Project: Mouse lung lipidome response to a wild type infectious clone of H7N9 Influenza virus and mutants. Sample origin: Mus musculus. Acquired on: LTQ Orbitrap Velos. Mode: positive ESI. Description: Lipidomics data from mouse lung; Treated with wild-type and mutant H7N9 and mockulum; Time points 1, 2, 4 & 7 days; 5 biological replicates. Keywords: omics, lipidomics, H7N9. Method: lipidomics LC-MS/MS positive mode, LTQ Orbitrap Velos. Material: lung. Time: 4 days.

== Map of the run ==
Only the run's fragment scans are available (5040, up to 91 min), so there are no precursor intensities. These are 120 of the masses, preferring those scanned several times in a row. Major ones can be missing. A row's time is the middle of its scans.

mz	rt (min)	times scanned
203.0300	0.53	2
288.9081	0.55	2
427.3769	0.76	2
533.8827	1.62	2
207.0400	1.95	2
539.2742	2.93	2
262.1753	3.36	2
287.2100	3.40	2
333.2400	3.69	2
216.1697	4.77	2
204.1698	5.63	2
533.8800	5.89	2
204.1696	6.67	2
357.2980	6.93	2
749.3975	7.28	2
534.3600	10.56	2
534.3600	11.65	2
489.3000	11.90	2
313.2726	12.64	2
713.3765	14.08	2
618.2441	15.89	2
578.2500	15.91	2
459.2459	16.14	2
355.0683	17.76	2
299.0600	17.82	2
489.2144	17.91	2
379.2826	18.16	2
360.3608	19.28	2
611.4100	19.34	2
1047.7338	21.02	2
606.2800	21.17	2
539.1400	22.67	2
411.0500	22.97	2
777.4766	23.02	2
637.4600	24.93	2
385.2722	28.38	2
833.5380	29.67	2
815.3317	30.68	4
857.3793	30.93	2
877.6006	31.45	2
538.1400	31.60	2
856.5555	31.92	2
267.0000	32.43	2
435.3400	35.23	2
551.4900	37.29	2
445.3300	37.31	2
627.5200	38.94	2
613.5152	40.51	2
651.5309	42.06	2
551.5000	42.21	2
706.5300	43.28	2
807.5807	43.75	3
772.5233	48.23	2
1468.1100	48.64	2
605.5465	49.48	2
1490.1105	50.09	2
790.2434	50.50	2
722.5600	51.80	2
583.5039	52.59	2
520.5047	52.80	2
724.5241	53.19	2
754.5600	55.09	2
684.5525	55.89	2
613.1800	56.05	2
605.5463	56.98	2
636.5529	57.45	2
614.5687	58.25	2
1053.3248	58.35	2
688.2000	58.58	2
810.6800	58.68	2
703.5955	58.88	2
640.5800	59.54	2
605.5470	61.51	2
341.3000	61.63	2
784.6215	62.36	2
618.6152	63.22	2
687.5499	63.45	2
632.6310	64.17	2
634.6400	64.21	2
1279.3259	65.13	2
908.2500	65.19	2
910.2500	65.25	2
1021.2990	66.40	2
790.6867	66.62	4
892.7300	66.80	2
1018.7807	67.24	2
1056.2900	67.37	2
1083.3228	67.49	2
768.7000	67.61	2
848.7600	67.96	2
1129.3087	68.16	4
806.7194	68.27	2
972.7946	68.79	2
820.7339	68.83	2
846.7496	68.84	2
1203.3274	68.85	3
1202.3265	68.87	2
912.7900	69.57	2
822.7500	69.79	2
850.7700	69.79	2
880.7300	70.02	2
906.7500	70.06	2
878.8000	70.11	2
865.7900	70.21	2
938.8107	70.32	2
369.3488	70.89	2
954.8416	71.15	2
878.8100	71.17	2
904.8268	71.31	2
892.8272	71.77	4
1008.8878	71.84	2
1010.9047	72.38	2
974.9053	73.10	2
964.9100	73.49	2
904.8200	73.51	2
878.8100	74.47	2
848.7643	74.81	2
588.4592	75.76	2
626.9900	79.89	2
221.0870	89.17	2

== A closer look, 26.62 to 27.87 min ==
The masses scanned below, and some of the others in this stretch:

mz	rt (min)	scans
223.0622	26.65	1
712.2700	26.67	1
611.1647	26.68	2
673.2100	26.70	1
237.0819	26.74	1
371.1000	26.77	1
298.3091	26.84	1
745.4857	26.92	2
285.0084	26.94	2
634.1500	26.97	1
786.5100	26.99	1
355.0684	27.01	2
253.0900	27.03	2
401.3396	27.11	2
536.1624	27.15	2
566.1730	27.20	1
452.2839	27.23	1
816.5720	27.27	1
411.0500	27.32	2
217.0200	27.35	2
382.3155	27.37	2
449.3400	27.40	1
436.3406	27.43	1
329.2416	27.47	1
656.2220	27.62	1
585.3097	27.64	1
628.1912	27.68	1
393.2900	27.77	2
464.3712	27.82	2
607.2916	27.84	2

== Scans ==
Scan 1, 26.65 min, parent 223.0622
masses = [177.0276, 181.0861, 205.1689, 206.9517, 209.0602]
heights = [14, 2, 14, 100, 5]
Reads as siloxane background ion. This scan alone may not settle the call. Confidence 0.93.

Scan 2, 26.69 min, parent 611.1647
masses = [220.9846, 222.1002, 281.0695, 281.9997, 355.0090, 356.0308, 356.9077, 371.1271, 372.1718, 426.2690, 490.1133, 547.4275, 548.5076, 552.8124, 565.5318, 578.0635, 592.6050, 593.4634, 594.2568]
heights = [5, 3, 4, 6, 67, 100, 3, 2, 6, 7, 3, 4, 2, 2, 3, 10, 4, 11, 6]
Reads as siloxane background ion. This scan alone may not settle the call. Confidence 0.93.

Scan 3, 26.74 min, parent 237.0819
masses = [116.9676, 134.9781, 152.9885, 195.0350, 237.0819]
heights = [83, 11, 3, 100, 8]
Reads as inorganic or metal-containing ion. Confidence 0.93.

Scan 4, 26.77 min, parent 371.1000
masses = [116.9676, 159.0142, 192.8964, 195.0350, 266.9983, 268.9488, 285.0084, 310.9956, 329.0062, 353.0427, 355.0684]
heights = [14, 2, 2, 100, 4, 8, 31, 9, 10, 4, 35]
Reads as siloxane background ion. This scan alone may not settle the call. Confidence 0.93.

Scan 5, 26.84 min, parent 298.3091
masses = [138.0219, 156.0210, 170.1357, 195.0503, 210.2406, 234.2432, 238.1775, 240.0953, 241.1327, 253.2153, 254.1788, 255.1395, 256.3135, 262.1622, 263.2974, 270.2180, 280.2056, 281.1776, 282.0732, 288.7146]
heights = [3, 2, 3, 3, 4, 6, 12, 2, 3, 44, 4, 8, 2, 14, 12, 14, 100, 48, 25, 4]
Ion formula probably C19H40NO+. Some main peaks are unassigned, so the spectrum may be mixed.

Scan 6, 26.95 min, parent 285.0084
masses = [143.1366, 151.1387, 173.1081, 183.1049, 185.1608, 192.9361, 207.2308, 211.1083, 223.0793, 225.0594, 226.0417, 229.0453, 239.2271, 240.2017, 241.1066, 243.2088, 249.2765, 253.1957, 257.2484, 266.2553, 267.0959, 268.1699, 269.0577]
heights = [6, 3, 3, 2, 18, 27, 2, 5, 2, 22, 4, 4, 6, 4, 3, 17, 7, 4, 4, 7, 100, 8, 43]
Reads as inorganic or metal-containing ion. This scan alone may not settle the call. Confidence 0.78.

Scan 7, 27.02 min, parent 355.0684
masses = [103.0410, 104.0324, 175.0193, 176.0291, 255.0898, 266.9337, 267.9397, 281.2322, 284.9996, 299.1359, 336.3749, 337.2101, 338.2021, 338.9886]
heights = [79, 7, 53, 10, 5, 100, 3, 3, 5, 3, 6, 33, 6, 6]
Reads as siloxane background ion. This scan alone may not settle the call. Confidence 0.93.

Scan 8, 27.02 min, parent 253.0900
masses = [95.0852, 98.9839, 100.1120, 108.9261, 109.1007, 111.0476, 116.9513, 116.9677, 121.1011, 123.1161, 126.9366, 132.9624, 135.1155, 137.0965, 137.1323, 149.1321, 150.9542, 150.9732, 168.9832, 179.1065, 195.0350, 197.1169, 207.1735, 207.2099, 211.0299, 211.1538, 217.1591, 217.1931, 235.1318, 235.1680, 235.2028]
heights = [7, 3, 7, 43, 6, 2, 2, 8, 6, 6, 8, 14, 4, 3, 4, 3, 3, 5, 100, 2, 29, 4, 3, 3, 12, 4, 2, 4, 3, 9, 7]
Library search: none. No formula scored well. Fragments with one fitting formula: 123.1161 C9H15+, 121.1011 C9H13+, 109.1007 C8H13+, 95.0852 C7H11+.

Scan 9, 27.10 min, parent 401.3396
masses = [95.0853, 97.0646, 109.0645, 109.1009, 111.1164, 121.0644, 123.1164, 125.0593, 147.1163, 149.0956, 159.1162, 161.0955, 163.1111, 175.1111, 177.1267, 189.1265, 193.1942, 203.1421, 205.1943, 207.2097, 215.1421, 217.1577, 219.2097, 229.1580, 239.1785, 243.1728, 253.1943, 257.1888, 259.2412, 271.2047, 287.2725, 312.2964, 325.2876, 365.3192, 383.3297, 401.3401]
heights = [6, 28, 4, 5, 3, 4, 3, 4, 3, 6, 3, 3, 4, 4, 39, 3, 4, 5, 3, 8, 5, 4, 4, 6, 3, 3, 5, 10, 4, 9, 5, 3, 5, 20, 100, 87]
[M+H]+ of C27H44O2. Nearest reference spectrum 7-alpha-hydroxy-4-cholesten-3-one, CC(C)CCCC(C)C1CCC2C3C(O)CC4=CC(=O)CCC4(C)C3CCC12C; the fit is partial, so an isomer is as likely. Alternative with the same formula: 7alpha-Hydroxy-4-cholesten-3-one (CC(C)CCCC(C)C1CCC2C3C(O)C=C4CC(=O)CCC4(C)C3CCC12C). Belongs to Steroids and steroid derivatives.
Peak assignments: m/z 95.0853 C7H11+ | m/z 97.0646 C6H9O+ | m/z 109.1009 C8H13+ | m/z 111.1164 C8H15+ | m/z 121.0644 C8H9O+ | m/z 123.1164 C9H15+ | m/z 125.0593 C7H9O2+ | m/z 149.0956 C10H13O+ | m/z 163.1111 C11H15O+ | m/z 175.1111 C12H15O+ | m/z 177.1267 C12H17O+ | m/z 189.1265 C13H17O+ | m/z 193.1942 C14H25+ | m/z 203.1421 C14H19O+ | m/z 205.1943 C15H25+ | m/z 207.2097 C15H27+ | m/z 217.1577 C15H21O+ | m/z 229.1580 C16H21O+ | m/z 257.1888 C18H25O+ | m/z 271.2047 C19H27O+ | m/z 287.2725 C21H35+ | m/z 325.2876 C24H37+ | m/z 365.3192 C27H41+ | m/z 383.3297 C27H43O+ | m/z 401.3401 precursor

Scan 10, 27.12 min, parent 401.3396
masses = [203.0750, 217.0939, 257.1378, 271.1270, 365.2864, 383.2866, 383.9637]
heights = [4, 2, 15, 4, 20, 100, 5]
Composition C27H45O2+; not identified further. This scan alone may not settle the call. Some main peaks are unassigned, so the spectrum may be mixed.

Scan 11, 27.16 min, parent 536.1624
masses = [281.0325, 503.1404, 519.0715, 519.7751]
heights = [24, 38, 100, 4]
Reads as siloxane background ion. This scan alone may not settle the call. Confidence 0.93.

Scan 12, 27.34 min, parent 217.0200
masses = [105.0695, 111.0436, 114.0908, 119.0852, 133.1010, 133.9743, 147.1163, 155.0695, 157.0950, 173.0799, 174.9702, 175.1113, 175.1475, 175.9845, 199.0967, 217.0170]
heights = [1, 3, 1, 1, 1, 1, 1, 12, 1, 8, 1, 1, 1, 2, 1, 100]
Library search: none. No formula scored well.

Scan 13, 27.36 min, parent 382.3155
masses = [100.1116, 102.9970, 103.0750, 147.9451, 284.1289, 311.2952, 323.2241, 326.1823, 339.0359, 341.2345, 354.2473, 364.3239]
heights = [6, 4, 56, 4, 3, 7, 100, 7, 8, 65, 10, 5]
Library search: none. No formula scored well. Fragments with one fitting formula: 103.0750 C5H11O2+, 100.1116 C6H14N+.

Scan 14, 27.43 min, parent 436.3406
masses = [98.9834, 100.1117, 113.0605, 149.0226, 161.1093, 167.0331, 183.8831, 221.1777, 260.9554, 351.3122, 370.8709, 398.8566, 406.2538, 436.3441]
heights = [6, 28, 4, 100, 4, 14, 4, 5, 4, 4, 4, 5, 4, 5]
Ion formula probably C26H46NO4+. Confidence 0.84. Likely class: Benzene and substituted derivatives.
Possible structures for C26H42O4 [M+NH4]+ (probability): Dinonyl phthalate, CCCCCCCCCOC(=O)c1ccccc1C(=O)OCCCCCCCCC: 10% | 2-octadecoxycarbonylbenzoic acid, CCCCCCCCCCCCCCCCCCOC(=O)c1ccccc1C(=O)O: 6% | Octyl decyl phthalate, CCCCCCCCCCOC(=O)c1ccccc1C(=O)OCCCCCCCC: 4% | 2-(16-methylheptadecan-7-yloxycarbonyl)benzoic acid, CCCCCCC(CCCCCCCCC(C)C)OC(=O)c1ccccc1C(=O)O: 4% | other: 76%
Peak assignments: m/z 100.1117 C6H14N+ | m/z 149.0226 C8H5O3+ | m/z 167.0331 C8H7O4+ | m/z 436.3441 precursor

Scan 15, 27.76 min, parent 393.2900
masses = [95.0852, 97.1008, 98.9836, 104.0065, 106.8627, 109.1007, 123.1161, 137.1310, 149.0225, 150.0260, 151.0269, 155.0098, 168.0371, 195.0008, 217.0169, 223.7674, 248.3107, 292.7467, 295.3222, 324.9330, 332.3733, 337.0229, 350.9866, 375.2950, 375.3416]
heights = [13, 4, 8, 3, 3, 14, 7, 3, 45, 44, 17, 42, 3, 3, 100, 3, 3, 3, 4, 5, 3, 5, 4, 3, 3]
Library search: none. No formula scored well. Fragments with one fitting formula: 123.1161 C9H15+, 109.1007 C8H13+, 95.0852 C7H11+.

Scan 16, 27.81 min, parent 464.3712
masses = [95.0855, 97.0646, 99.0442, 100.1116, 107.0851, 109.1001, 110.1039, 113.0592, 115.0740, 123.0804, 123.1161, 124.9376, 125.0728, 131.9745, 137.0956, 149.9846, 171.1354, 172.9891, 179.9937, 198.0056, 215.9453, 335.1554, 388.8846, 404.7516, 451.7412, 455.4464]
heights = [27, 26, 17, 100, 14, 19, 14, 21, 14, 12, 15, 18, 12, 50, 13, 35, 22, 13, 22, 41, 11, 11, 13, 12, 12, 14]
Ion formula probably C28H50NO4+. This scan alone may not settle the call.

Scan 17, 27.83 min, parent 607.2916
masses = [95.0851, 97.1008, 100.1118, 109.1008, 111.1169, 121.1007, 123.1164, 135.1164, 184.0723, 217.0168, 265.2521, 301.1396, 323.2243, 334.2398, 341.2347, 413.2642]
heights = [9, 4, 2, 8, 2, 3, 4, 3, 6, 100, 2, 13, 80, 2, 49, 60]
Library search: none. No formula scored well. Fragments with one fitting formula: 109.1008 C8H13+, 95.0851 C7H11+.

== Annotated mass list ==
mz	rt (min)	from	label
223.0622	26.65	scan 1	probably a siloxane background ion
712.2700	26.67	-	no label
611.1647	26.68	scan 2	probably a siloxane background ion
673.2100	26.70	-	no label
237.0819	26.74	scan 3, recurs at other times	probably an inorganic or metal-containing ion (perhaps background, or a peak's tail)
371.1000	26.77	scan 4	probably a siloxane background ion
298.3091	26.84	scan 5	tentatively C19H40NO+ (the spectrum may be mixed)
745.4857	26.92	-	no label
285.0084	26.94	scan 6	probably an inorganic or metal-containing ion
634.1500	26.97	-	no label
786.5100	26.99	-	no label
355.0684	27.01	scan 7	probably a siloxane background ion
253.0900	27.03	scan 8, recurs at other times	no label (perhaps background, or a peak's tail)
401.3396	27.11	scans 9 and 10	tentatively 7-alpha-hydroxy-4-cholesten-3-one or an isomer, C27H44O2 [M+H]+
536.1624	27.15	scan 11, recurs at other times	probably a siloxane background ion (perhaps background, or a peak's tail)
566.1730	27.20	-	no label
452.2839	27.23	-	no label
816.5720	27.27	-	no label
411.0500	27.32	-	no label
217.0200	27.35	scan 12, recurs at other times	no label (perhaps background, or a peak's tail)
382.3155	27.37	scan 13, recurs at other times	no label (perhaps background, or a peak's tail)
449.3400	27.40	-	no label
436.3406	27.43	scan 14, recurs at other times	tentatively C26H46NO4+ (perhaps background, or a peak's tail)
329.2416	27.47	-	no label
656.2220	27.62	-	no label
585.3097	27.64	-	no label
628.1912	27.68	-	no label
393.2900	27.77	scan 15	no label
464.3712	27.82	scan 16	tentatively C28H50NO4+
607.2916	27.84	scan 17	no label